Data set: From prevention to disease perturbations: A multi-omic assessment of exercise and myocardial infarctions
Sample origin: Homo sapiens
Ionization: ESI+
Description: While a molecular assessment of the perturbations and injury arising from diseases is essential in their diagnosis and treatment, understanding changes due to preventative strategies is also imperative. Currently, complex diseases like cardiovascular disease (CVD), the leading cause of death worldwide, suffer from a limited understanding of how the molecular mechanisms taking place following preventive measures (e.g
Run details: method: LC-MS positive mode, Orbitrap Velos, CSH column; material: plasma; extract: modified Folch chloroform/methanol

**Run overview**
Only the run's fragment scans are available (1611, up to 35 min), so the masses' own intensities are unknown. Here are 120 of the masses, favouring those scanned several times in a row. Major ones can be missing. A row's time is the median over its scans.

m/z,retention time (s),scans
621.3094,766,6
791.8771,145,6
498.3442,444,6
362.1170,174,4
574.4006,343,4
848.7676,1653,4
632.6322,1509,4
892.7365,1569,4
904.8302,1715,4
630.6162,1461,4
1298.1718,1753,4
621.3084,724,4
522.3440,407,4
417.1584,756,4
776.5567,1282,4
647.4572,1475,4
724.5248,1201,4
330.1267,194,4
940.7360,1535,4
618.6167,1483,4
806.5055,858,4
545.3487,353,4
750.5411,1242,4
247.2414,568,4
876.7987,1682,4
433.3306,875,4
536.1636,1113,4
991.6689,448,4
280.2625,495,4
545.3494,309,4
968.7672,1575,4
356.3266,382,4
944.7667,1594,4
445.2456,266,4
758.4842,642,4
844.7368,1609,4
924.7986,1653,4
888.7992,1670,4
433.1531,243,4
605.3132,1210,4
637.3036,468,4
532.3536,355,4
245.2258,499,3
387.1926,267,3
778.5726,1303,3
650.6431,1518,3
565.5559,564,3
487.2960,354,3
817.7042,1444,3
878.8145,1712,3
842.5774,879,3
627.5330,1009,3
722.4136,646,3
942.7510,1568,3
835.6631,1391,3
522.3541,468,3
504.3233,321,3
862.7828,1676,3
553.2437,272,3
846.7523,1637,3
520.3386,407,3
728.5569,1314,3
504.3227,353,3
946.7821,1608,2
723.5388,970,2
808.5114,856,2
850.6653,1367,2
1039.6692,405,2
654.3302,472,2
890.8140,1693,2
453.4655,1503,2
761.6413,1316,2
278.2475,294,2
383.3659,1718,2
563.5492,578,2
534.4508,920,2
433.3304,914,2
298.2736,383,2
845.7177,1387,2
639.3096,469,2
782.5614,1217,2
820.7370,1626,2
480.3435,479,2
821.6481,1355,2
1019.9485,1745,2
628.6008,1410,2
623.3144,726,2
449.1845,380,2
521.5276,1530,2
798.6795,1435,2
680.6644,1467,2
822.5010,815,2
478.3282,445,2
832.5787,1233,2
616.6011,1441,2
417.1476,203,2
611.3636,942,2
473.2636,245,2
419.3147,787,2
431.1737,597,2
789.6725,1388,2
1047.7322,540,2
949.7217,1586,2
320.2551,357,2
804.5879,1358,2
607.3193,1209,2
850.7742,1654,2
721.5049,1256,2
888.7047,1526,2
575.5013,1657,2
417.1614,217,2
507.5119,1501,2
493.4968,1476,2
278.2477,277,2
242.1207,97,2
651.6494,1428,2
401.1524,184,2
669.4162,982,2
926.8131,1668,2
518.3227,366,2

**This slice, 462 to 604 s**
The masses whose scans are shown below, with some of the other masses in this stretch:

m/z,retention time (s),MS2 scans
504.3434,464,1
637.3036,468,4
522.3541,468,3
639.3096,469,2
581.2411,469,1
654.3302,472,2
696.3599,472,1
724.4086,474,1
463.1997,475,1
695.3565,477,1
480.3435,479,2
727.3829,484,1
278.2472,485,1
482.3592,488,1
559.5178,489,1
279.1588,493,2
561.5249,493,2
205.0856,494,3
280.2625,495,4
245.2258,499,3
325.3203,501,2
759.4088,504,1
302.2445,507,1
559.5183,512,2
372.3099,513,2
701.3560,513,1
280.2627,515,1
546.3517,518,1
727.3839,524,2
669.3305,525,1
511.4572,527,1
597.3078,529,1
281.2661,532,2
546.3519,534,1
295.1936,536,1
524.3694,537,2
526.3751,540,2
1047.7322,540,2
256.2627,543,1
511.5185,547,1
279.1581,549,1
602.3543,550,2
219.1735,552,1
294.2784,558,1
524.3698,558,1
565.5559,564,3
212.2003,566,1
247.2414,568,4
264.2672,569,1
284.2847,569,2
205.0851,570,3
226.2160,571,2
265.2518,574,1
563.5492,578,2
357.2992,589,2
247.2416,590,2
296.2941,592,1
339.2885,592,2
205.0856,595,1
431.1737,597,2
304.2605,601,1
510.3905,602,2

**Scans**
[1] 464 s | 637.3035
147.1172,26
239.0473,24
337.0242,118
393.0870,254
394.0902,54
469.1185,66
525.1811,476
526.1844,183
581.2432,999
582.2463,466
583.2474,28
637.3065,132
Mass differences fit C4H8 to 581.2432. Fragments: 581.2432 C29H43O8P2+, 525.1811 C25H35O8P2+, 393.0870 C15H23O8P2+, 337.0242 C11H15O8P2+. Tentative composition C33H51O8P2+.
Chance of each structure for C33H50O8P2 [M+H]+:
- CC(C)(C)c1ccc(OP2(=O)OCC3(CO2)COP(=O)(Oc2ccc(C(C)(C)C)cc2C(C)(C)C)OC3)c(C(C)(C)C)c1, p=0.47
- none of these, p=0.53

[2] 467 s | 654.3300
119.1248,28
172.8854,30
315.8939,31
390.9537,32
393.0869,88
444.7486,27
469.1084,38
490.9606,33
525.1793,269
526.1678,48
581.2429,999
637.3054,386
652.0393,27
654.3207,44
Mass differences fit NH3 to 637.3054. Fragment formulas: 637.3054 C33H51O8P2+, 581.2429 C29H43O8P2+, 525.1793 C25H35O8P2+. Tentative composition C33H54NO8P2+.
Chance of each structure for C33H50O8P2 [M+NH4]+:
- CC(C)(C)c1ccc(OP2(=O)OCC3(CO2)COP(=O)(Oc2ccc(C(C)(C)C)cc2C(C)(C)C)OC3)c(C(C)(C)C)c1, p=0.33
- none of these, p=0.67

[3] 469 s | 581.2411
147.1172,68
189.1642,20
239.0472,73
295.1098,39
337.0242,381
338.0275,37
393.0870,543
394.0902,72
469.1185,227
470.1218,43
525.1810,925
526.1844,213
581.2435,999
Mass differences fit C4H8 to 525.1810. By mass alone: 147.1172 C11H15+. No formula scored well. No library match.

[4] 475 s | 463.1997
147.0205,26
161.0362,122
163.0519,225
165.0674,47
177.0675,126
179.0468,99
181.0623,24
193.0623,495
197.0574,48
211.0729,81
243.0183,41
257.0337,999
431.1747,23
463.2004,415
Ranked ion formulas (unconfirmed): C21H37O7P2+, score 0.24. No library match.

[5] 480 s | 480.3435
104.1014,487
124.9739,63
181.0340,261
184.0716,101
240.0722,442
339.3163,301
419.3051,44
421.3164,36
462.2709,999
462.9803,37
Tentative composition C24H51NO6P+. This scan alone may not settle the call.

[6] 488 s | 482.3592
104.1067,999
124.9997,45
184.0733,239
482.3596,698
Peaks explained: 184.0733 C5H15NO4P+, 124.9997 C2H6O4P+, 104.1067 C5H14NO+. Likely the lipid LPC O-16:0 (C24H52NO6P, [M+H]+).

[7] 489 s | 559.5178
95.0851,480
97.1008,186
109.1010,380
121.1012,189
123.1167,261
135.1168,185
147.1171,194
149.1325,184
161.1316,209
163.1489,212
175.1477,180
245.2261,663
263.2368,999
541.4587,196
Assigned ions: 263.2368 C18H31O+, 245.2261 C18H29+, 163.1489 C12H19+, 123.1167 C9H15+, 109.1010 C8H13+, 95.0851 C7H11+. Composition C36H67N2O2+; not identified further.

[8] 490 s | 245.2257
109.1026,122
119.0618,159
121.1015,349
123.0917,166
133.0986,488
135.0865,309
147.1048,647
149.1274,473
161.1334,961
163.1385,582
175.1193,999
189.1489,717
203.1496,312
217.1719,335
Composition C18H29+; not identified further. This ion alone may not settle the call. Some main peaks are unassigned, so the spectrum may be mixed.

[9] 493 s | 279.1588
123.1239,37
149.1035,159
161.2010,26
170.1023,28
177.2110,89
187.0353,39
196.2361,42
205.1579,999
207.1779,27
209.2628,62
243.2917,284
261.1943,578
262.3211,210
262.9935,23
Mass differences fit C2H2O3 to 205.1579. Tentative composition C16H23O4+.

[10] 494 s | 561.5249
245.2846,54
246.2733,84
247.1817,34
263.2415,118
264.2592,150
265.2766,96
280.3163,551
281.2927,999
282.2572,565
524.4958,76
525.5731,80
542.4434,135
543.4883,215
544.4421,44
Tentative composition C36H67N2O2+. What was isolated is the M+2 isotope of that ion.

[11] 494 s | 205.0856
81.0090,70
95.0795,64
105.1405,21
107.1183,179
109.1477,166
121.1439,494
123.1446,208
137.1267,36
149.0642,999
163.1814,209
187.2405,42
Tentative composition C12H13O3+. This scan alone may not settle the call. Some main peaks are unassigned, so the spectrum may be mixed.

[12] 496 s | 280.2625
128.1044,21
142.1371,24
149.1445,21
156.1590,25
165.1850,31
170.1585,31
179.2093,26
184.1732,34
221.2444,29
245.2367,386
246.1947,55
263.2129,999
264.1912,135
Composition C18H34NO+; not identified further. This scan alone may not settle the call. Some main peaks are unassigned, so the spectrum may be mixed.

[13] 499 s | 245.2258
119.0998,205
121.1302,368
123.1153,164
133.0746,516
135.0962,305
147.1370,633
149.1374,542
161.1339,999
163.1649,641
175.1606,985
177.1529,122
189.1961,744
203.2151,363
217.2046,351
Tentative composition C18H29+. Possibly formed in the source. Some main peaks are unassigned, so the spectrum may be mixed.

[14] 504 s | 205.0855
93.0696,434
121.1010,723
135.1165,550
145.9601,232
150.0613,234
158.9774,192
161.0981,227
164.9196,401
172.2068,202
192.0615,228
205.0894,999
Assigned ions: 121.1010 C9H13+, 93.0696 C7H9+. Likely formula C12H12O3 ([M+H]+, ion C12H13O3+).

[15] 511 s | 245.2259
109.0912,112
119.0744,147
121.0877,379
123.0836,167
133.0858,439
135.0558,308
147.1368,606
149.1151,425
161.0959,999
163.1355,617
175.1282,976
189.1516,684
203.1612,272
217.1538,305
Tentative composition C18H29+. This ion alone may not settle the call. Some main peaks are unassigned, so the spectrum may be mixed.

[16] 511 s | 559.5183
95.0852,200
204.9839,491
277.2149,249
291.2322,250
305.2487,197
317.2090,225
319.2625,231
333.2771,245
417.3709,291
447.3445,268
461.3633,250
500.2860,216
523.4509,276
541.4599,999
Tentative composition C36H67N2O2+. This scan alone may not settle the call.

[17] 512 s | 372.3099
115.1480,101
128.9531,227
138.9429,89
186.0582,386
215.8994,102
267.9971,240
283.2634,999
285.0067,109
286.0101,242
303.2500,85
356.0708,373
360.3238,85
Composition C21H42NO4+; not identified further. This scan alone may not settle the call.

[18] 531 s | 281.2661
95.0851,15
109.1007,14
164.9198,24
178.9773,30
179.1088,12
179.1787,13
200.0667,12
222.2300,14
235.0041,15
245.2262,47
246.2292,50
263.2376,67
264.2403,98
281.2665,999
Mass differences fit NH3 to 264.2403, H2O + NH3 to 246.2292. Composition C18H34NO+; not identified further. What was isolated is the M+1 isotope of that ion.

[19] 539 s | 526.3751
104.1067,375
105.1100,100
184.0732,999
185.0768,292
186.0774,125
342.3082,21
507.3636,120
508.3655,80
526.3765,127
Tentative composition C26H55NO7P+. What was isolated is the M+2 isotope of that ion.

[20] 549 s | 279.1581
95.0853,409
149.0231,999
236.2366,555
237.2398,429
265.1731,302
Assigned ions: 149.0231 C8H5O3+, 95.0853 C7H11+. Likely formula C16H22O4 ([M+H]+, ion C16H23O4+).
Chance of each structure for C16H22O4 [M+H]+:
- Dibutyl phthalate, CCCCOC(=O)c1ccccc1C(=O)OCCCC, p=0.32
- Diisobutyl phthalate, CC(C)COC(=O)c1ccccc1C(=O)OCC(C)C, p=0.04
- Octyl hydrogen phthalate, CCCCCCCCOC(=O)c1ccccc1C(=O)O, p=0.04
- none of these, p=0.60

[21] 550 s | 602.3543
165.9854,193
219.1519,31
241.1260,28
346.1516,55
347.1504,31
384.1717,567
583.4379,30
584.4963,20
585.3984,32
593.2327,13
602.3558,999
Composition C34H49N3NaO5+; not identified further. This scan alone may not settle the call.

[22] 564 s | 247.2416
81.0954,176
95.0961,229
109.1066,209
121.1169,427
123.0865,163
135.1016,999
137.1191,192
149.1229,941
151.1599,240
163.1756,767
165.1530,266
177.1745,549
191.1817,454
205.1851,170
Tentative composition C18H31+. This scan alone may not settle the call. Some main peaks are unassigned, so the spectrum may be mixed.

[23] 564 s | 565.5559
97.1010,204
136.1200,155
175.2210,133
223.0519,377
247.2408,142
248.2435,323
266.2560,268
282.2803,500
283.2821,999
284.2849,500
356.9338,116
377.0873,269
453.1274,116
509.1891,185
Tentative composition C36H71N2O2+. What was isolated is the M+2 isotope of that ion.

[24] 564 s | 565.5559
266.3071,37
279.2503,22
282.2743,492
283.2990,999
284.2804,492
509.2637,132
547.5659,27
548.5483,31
Tentative composition C36H71N2O2+. What was isolated is the M+2 isotope of that ion.

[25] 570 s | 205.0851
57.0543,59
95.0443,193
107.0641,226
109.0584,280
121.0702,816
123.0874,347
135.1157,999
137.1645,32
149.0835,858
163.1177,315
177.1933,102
Composition C12H13O3+; not identified further. This scan alone may not settle the call. Some main peaks are unassigned, so the spectrum may be mixed.

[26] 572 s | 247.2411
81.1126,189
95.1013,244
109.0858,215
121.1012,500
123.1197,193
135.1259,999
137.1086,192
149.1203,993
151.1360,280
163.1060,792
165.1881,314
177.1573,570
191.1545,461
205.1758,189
Tentative composition C18H31+. This scan alone may not settle the call. Some main peaks are unassigned, so the spectrum may be mixed.

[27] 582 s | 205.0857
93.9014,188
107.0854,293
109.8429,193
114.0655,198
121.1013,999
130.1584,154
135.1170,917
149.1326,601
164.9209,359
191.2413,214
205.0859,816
Composition C12H13O3+; not identified further. This scan alone may not settle the call.

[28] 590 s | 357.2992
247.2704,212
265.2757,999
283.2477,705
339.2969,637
Tentative composition C21H41O4+. This scan alone may not settle the call. Some main peaks are unassigned, so the spectrum may be mixed.

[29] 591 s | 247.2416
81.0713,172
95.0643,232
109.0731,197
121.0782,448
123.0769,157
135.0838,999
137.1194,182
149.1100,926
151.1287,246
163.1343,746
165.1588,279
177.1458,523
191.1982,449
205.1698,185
Composition C18H31+; not identified further. This scan alone may not settle the call. Some main peaks are unassigned, so the spectrum may be mixed.

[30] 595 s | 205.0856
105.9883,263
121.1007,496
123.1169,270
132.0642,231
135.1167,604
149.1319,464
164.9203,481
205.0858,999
Composition C12H13O3+; not identified further. This scan alone may not settle the call.

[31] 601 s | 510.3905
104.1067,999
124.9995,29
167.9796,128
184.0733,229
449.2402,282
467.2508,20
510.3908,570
Assigned ions: 184.0733 C5H15NO4P+, 104.1067 C5H14NO+. A weak lead: LPC O-18:0, C26H56NO6P, [M+H]+.

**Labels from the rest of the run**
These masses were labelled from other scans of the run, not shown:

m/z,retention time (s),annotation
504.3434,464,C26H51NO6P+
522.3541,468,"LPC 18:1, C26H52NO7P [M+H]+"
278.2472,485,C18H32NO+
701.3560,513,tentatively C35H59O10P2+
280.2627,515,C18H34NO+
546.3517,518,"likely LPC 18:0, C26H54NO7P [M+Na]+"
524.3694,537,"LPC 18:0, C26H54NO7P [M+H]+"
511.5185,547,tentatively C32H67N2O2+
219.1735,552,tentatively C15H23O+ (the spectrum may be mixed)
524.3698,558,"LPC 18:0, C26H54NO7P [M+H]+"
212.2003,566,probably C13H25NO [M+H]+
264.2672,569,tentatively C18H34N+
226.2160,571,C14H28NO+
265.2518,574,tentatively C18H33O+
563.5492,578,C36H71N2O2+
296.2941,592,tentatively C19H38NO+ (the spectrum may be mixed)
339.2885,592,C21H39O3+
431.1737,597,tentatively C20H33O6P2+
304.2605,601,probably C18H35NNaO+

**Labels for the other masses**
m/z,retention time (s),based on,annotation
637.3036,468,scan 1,tentatively C33H51O8P2+
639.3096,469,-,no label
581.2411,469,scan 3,no label
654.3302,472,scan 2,tentatively C33H54NO8P2+
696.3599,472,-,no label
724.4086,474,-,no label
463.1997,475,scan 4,no label
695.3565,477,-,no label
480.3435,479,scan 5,tentatively C24H51NO6P+
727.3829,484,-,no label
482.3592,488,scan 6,"likely LPC O-16:0, C24H52NO6P [M+H]+"
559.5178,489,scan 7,C36H67N2O2+
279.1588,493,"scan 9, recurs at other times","tentatively C16H23O4+ (perhaps background, or a peak's tail)"
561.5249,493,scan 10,perhaps an isotope peak of C36H67N2O2+
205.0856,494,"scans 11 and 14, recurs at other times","probably C12H12O3 [M+H]+ (perhaps background, or a peak's tail)"
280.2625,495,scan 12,probably C18H34NO+ (the spectrum may be mixed)
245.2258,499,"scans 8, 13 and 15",probably C18H29+ (the spectrum may be mixed)
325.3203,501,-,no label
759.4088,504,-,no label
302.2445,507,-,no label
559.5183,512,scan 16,tentatively C36H67N2O2+
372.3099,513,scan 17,probably C21H42NO4+
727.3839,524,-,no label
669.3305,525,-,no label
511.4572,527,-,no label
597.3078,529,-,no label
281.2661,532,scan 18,perhaps an isotope peak of C18H34NO+
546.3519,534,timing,probably [M+Na]+ of the molecule that gives 524.3694 (LPC 18:0)
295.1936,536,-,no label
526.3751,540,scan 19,perhaps an isotope peak of C26H55NO7P+
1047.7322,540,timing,probably [2M+H]+ of the molecule that gives 524.3694 (LPC 18:0)
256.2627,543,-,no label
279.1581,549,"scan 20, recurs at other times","probably C16H22O4 [M+H]+ (perhaps background, or a peak's tail)"
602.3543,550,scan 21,probably C34H49N3NaO5+
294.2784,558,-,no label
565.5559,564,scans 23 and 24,perhaps an isotope peak of C36H71N2O2+
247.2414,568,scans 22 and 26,tentatively C18H31+ (the spectrum may be mixed)
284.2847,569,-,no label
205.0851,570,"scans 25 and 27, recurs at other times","probably C12H13O3+ (the spectrum may be mixed) (perhaps background, or a peak's tail)"
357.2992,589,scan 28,tentatively C21H41O4+ (the spectrum may be mixed)
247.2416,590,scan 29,probably C18H31+ (the spectrum may be mixed)
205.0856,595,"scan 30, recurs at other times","probably C12H13O3+ (perhaps background, or a peak's tail)"
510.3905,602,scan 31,"tentatively LPC O-18:0, C26H56NO6P [M+H]+"

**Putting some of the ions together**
- At 537 s, 3 masses probably come from one molecule, LPC 18:0 (C26H54NO7P): 524.3694 [M+H]+, 546.3519 [M+Na]+ and 1047.7322 [2M+H]+.